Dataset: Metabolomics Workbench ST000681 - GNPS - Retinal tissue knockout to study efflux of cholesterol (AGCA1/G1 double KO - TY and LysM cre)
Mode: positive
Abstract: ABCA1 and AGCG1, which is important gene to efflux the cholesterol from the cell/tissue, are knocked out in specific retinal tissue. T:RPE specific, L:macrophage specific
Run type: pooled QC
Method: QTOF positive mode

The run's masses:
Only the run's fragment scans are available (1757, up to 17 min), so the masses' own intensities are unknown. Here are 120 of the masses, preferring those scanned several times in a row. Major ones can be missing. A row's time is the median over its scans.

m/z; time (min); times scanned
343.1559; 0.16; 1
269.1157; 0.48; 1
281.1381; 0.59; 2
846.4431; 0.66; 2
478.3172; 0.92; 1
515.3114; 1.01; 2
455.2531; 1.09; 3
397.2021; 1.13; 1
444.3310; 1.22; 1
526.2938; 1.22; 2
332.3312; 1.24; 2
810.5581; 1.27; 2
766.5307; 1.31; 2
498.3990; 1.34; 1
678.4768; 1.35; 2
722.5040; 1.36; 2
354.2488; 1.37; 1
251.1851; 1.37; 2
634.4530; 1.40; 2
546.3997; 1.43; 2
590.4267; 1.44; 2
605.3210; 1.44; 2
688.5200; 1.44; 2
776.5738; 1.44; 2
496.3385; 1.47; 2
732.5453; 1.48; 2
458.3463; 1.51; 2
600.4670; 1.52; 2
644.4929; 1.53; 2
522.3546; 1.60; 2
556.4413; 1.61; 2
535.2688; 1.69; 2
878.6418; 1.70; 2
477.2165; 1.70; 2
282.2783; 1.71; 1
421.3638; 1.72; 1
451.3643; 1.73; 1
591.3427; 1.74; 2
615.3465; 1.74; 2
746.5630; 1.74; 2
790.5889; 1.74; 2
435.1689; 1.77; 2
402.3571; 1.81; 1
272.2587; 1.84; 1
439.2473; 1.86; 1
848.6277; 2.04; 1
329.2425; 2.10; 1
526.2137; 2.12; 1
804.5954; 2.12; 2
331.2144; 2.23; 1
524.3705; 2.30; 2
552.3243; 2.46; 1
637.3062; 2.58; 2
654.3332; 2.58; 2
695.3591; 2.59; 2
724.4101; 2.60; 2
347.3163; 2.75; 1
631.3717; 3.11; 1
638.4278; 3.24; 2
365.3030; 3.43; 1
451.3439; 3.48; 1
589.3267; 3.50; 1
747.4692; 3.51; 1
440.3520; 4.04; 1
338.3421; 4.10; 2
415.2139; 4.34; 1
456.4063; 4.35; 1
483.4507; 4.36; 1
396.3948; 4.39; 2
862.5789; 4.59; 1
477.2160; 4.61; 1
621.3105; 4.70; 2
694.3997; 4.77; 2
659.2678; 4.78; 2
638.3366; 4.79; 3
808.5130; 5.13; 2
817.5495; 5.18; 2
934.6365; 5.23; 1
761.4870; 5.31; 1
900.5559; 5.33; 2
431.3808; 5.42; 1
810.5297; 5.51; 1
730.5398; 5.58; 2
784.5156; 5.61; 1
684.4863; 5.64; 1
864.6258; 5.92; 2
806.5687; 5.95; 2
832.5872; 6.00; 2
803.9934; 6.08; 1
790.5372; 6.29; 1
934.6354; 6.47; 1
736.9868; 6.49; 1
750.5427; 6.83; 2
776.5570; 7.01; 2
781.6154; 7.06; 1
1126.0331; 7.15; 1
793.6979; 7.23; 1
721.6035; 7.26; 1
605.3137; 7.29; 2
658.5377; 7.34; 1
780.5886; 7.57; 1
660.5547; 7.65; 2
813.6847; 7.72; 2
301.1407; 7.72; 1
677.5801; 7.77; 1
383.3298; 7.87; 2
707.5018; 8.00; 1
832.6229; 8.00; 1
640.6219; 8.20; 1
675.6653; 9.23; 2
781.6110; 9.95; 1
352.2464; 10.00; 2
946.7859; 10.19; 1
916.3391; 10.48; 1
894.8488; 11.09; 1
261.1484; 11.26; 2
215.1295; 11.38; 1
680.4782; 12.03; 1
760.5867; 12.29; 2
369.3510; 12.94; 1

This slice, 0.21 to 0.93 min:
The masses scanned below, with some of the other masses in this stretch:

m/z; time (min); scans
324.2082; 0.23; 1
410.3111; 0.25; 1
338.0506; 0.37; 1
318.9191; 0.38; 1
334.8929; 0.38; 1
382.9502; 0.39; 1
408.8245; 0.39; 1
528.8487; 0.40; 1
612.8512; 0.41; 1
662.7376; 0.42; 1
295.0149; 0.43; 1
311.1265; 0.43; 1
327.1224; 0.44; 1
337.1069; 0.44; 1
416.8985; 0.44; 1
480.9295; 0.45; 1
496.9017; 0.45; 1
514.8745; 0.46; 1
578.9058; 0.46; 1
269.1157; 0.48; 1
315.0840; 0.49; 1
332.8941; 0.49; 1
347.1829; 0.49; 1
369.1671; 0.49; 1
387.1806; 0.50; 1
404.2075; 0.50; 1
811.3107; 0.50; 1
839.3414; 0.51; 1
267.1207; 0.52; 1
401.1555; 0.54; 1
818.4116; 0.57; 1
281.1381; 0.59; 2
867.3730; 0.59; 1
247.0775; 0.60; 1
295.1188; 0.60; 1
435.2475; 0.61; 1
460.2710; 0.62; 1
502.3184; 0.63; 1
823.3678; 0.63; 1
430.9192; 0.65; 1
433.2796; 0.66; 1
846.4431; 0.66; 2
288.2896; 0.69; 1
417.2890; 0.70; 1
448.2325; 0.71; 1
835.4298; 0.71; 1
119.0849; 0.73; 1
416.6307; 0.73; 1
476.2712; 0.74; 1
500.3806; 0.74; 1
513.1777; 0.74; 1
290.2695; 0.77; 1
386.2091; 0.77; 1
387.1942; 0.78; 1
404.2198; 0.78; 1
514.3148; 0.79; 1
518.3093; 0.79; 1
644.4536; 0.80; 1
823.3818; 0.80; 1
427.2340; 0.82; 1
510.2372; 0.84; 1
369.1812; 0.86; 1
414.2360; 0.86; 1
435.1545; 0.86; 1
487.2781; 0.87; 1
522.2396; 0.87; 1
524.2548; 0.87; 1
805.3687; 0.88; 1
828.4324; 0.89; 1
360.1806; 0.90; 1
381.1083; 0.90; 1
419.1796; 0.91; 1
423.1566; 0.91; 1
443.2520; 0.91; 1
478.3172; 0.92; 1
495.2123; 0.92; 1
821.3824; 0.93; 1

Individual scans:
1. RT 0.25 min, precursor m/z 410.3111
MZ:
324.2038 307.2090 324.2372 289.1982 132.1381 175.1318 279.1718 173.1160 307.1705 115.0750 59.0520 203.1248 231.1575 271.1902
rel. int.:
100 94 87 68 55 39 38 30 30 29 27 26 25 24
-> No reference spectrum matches. No confident formula. Low-mass fragments fit 132.1381 C7H18NO+.

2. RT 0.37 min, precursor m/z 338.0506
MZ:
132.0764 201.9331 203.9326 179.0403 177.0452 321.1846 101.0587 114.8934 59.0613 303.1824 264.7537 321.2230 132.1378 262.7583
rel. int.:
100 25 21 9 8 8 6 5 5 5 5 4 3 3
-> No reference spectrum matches. Formula candidates: C14H17BrN3O2+, score 0.14. Low-mass fragments fit 59.0613 C2H7N2+.

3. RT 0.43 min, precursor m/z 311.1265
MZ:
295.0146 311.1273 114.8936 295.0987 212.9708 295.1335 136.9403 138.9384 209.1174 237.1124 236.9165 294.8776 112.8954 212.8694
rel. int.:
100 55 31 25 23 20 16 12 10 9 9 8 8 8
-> Tentative composition C19H19O4+. This spectrum alone may not be enough to confirm it. Some main peaks are unassigned, so the spectrum may be mixed.

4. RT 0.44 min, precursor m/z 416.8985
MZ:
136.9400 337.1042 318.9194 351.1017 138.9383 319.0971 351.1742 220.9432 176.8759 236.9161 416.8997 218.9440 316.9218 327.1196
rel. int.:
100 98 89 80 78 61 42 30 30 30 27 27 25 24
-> Reads as inorganic or metal-containing ion. (p = 0.80)

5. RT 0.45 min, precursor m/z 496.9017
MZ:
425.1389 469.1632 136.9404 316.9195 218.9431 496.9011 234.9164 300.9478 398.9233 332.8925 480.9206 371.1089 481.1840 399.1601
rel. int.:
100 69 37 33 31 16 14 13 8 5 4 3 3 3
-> Reads as inorganic or metal-containing ion. (p = 0.80)

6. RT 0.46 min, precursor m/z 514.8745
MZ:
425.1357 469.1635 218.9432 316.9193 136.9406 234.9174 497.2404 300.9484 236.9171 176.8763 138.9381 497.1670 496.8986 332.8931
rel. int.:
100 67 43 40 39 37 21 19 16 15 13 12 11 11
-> Reads as inorganic or metal-containing ion. (p = 0.80)

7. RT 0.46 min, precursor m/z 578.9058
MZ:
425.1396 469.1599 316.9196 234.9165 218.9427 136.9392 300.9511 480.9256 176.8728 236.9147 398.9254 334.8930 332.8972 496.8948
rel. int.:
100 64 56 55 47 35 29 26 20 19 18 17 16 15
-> Reads as inorganic or metal-containing ion. (p = 0.80)

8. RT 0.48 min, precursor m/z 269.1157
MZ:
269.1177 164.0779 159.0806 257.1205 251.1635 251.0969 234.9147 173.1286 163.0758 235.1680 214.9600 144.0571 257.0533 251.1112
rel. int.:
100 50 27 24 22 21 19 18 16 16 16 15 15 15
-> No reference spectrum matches. No confident formula.

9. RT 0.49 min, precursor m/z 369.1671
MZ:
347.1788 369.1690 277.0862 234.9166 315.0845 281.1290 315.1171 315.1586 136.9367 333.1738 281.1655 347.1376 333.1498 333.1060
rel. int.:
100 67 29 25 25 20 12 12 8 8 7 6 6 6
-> Tentative composition C20H26NaO5+. Some main peaks are unassigned, so the spectrum may be mixed.

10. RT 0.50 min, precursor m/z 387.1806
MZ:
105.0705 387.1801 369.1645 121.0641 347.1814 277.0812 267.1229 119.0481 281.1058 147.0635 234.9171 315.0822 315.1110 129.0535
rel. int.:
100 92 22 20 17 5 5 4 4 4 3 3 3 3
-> C22H27O6+; most likely C22H26O6 as [M+H]+. No structure assigned. A better scan would help confirm this. (p = 0.74).
Possible structures for C22H26O6 [M+H]+ (probability): Cc1ccc(C2OC3COC(c4ccc(C)cc4)OC3C(C(O)CO)O2)cc1, p=0.31; Cc1ccccc1C1OC2COC(c3ccccc3C)OC2C(C(O)CO)O1, p=0.07; Cc1ccc(C2OC3COC(c4ccccc4C)OC3C(C(O)CO)O2)cc1, p=0.05; Cc1cccc(C2OC3COC(c4cccc(C)c4)OC3C(C(O)CO)O2)c1, p=0.05; other, p=0.52
Peak assignments: 105.0705: C8H9+; 119.0481: C8H7O+; 121.0641: C8H9O+; 267.1229: C14H19O5+; 387.1801: precursor

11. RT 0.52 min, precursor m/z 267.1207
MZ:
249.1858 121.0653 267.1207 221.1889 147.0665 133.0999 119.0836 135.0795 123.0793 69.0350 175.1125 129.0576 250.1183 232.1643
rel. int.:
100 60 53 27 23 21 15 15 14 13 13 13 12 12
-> Tentative composition C12H20NaO5+. This spectrum alone may not be enough to confirm it.

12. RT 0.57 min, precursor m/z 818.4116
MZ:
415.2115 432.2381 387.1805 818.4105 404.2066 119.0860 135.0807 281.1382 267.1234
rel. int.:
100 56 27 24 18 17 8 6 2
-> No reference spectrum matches. No confident formula. Low-mass fragments fit 135.0807 C9H11O+, 119.0860 C9H11+.

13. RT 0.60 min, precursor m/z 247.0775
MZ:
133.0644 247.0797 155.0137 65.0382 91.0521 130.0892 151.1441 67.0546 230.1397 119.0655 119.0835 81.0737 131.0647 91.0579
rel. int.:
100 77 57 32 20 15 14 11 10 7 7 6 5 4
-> Tentative composition C14H15O2S+. (p = 0.77). Class: Benzene and substituted derivatives.
Possible structures for C14H14O2S [M+H]+ (probability): 1-methyl-4-(4-methylphenyl)sulfonylbenzene, Cc1ccc(S(=O)(=O)c2ccc(C)cc2)cc1, p=0.38; other, p=0.62
Peak assignments: 65.0382: C5H5+; 67.0546: C5H7+; 133.0644: C9H9O+; 247.0797: precursor

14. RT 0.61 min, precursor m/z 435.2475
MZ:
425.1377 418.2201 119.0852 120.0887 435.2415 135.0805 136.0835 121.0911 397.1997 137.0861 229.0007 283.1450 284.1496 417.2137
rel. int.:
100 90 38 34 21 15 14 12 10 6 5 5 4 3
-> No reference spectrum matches. No confident formula. Losses from the precursor: NH3 to 418.2201. Low-mass fragments fit 119.0852 C9H11+.

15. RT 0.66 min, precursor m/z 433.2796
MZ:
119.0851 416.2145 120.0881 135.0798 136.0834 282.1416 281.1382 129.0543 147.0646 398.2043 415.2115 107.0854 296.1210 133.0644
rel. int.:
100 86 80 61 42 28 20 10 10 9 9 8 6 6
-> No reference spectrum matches. No confident formula. Low-mass fragments fit 119.0851 C9H11+, 107.0854 C8H11+.

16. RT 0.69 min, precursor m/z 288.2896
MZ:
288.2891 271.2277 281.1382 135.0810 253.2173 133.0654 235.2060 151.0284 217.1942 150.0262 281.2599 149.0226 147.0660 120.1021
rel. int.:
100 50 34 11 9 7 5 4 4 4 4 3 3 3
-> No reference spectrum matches. No confident formula. Low-mass fragments fit 120.1021 C5H14NO2+.

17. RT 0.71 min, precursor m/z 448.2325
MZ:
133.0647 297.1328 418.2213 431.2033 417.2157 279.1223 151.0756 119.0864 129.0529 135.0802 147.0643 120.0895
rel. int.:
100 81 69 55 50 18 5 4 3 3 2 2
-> Composition C24H34NO7+; not identified further. (p = 0.98).
Peak assignments: 133.0647: C9H9O+; 151.0756: C9H11O2+; 279.1223: C15H19O5+; 297.1328: C15H21O6+; 417.2157: C23H31NO6+•; 418.2213: C23H32NO6+ loss of CH2O; 431.2033: C24H31O7+ loss of NH3

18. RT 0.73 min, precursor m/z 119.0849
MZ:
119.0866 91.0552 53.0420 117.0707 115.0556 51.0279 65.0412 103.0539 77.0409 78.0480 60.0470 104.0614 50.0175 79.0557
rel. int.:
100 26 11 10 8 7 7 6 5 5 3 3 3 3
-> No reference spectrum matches. No confident formula. Low-mass fragments fit 117.0707 C9H9+, 103.0539 C8H7+.

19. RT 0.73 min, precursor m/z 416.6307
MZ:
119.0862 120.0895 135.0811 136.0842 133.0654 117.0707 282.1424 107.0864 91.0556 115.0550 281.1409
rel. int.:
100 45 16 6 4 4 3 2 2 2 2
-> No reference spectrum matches. No confident formula. Low-mass fragments fit 135.0811 C9H11O+, 119.0862 C9H11+.

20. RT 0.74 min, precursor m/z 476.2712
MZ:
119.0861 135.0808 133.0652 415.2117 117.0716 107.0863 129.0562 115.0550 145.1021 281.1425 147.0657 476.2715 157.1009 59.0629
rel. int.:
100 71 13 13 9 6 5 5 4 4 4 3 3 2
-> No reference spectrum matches. No confident formula. Low-mass fragments fit 135.0808 C9H11O+, 119.0861 C9H11+, 115.0550 C9H7+, 107.0863 C8H11+.

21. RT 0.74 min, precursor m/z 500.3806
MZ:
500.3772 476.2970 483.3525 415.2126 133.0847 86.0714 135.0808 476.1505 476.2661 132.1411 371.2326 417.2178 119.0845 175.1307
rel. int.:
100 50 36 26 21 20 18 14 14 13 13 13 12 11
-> Tentative composition C24H54NO9+. This spectrum alone may not be enough to confirm it.

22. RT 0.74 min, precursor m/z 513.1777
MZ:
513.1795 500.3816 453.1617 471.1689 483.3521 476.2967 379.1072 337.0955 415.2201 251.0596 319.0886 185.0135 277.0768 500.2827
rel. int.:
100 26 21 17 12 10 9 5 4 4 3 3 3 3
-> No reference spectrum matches. No confident formula. Losses from the precursor: C2H2O to 471.1689.

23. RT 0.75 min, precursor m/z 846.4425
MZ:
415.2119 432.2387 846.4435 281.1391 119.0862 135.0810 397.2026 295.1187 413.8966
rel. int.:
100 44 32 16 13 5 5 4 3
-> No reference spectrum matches. No confident formula. Low-mass fragments fit 135.0810 C9H11O+, 119.0862 C9H11+.

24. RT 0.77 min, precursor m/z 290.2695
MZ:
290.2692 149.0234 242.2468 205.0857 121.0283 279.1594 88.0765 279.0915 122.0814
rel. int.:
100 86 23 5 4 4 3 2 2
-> Composition C16H36NO3+; not identified further.

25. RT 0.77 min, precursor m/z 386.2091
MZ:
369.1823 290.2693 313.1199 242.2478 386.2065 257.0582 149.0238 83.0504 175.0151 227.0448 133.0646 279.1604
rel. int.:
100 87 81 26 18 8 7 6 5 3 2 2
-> Tentative composition C19H33NO5P+. (p = 0.57).
Peak assignments: 175.0151: C6H8O4P+; 257.0582: C11H14O5P+; 313.1199: C15H22O5P+ loss of C4H11N; 369.1823: C19H30O5P+ loss of NH3; 386.2065: precursor

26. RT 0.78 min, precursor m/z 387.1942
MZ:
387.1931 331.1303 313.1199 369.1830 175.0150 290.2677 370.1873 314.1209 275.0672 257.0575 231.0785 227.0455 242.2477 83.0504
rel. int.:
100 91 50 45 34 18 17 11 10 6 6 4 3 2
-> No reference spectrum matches. No confident formula. Losses from the precursor: H2O to 369.1830, C4H8 to 331.1303.

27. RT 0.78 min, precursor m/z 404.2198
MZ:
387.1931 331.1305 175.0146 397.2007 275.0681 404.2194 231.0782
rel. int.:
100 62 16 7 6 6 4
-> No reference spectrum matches. Formula candidates: C19H35NO6P+, score 0.42; C24H31NNaO3+, score 0.25. Losses from the precursor: NH3 to 387.1931.

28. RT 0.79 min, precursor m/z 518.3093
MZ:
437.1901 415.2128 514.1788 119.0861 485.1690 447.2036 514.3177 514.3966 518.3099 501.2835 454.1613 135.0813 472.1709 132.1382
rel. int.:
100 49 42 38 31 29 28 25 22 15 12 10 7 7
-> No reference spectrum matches. No confident formula. Losses from the precursor: NH3 to 501.2835. Low-mass fragments fit 135.0813 C9H11O+, 132.1382 C7H18NO+, 119.0861 C9H11+.

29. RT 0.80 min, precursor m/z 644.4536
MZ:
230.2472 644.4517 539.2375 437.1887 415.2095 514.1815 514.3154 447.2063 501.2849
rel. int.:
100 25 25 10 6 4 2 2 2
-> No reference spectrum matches. Formula candidates: C38H62NO7+, score 0.16.

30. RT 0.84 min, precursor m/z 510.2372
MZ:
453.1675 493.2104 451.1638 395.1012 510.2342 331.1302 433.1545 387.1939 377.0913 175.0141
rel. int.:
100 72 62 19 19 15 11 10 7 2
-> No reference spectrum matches. Formula candidates: C29H33N3NaO4+, score 0.09. Losses from the precursor: NH3 to 493.2104, C3H9N to 451.1638.

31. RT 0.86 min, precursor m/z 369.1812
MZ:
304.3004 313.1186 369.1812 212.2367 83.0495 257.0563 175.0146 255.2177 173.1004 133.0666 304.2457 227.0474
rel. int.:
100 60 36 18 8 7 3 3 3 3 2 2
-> Composition C21H25N2O4+; not identified further. A better scan would help confirm this. Some main peaks are unassigned, so the spectrum may be mixed.

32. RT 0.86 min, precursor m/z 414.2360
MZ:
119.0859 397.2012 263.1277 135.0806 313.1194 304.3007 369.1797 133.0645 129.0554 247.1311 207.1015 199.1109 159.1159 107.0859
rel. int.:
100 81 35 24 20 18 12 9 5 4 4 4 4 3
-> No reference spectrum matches. No confident formula. Losses from the precursor: C2H7N to 369.1797. Low-mass fragments fit 135.0806 C9H11O+, 119.0859 C9H11+.

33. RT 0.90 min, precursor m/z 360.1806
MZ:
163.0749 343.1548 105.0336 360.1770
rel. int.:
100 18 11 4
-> Tentatively Di(propylene glycol) dibenzoate, CC(COCC(C)OC(=O)c1ccccc1)OC(=O)c1ccccc1 or a related isomer (C20H22O5, [M+NH4]+). (p = 0.58).
Possible structures for C20H22O5 [M+NH4]+ (probability): Di(propylene glycol) dibenzoate, CC(COCC(C)OC(=O)c1ccccc1)OC(=O)c1ccccc1, p=0.40; 3-(3-benzoyloxypropoxy)propyl benzoate, O=C(OCCCOCCCOC(=O)c1ccccc1)c1ccccc1, p=0.08; 2-(2-benzoyloxypropoxy)propyl benzoate, CC(COC(=O)c1ccccc1)OCC(C)OC(=O)c1ccccc1, p=0.04; 2-(1-benzoyloxypropan-2-yloxy)propyl benzoate, CC(COC(=O)c1ccccc1)OC(C)COC(=O)c1ccccc1, p=0.03; other, p=0.45
Peak assignments: 105.0336: C7H5O+; 163.0749: C10H11O2+; 343.1548: C20H23O5+ loss of NH3; 360.1770: precursor

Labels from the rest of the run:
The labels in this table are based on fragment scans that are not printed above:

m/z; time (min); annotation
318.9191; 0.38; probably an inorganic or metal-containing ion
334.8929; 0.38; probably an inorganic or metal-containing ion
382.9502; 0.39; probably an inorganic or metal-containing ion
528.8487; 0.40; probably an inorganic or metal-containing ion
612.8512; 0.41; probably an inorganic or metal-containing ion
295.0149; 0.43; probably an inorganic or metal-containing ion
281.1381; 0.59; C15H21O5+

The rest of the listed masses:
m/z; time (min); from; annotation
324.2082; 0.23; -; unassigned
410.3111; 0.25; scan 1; unassigned
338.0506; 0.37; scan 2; unassigned
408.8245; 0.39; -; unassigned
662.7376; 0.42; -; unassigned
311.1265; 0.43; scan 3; tentatively C19H19O4+ (the spectrum may be mixed)
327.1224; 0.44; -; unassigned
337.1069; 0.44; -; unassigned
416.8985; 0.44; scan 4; probably an inorganic or metal-containing ion
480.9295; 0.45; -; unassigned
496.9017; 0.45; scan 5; probably an inorganic or metal-containing ion
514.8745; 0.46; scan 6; probably an inorganic or metal-containing ion
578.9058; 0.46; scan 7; probably an inorganic or metal-containing ion
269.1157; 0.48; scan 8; unassigned
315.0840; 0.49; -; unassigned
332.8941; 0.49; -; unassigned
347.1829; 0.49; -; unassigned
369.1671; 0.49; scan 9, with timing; tentatively C20H26NaO5+ (the spectrum may be mixed), though it may just be [M+H-H2O]+ of the molecule that gives 387.1806 (C22H26O6)
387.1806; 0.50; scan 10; probably C22H26O6 [M+H]+
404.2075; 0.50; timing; probably [M+NH4]+ of the molecule that gives 387.1806 (C22H26O6)
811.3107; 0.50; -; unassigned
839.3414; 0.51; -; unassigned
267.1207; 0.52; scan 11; tentatively C12H20NaO5+
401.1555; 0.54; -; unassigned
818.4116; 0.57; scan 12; unassigned
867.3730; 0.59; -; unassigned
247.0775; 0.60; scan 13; tentatively C14H15O2S+
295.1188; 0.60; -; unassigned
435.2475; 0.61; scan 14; unassigned
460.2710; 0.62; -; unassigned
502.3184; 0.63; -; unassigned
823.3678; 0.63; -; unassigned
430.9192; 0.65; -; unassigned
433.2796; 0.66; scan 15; unassigned
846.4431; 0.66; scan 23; unassigned
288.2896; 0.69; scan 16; unassigned
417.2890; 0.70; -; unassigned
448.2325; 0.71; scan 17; C24H34NO7+
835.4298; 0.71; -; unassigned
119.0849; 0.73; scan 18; unassigned
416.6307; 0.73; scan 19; unassigned
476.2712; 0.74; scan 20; unassigned
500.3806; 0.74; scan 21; tentatively C24H54NO9+
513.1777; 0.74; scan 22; unassigned
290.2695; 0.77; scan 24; probably C16H36NO3+
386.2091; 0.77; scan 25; tentatively C19H33NO5P+
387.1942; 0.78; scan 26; unassigned
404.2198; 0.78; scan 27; unassigned
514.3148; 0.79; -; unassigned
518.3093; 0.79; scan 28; unassigned
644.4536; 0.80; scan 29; unassigned
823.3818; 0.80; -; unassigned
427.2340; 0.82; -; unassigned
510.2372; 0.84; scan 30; unassigned
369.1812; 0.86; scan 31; probably C21H25N2O4+ (the spectrum may be mixed)
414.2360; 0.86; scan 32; unassigned
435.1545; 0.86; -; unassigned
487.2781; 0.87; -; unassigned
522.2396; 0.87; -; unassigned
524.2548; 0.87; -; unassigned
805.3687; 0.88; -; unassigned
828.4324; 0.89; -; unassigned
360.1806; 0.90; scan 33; tentatively Di(propylene glycol) dibenzoate or an isomer, C20H22O5 [M+NH4]+, usually a lab contaminant
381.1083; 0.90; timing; probably [M+K]+ of the molecule that gives 360.1806 (tentatively Di(propylene glycol) dibenzoate or an isomer), usually a lab contaminant
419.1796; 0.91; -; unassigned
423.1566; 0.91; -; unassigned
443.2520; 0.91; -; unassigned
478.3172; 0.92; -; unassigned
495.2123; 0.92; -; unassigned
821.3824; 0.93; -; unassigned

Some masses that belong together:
- At 0.50 min, 2 masses probably come from one molecule, C22H26O6: 387.1806 [M+H]+ and 404.2075 [M+NH4]+.
- At 0.90 min, 2 masses probably come from one molecule, tentatively Di(propylene glycol) dibenzoate or an isomer (C20H22O5), usually a lab contaminant: 360.1806 [M+NH4]+ and 381.1083 [M+K]+.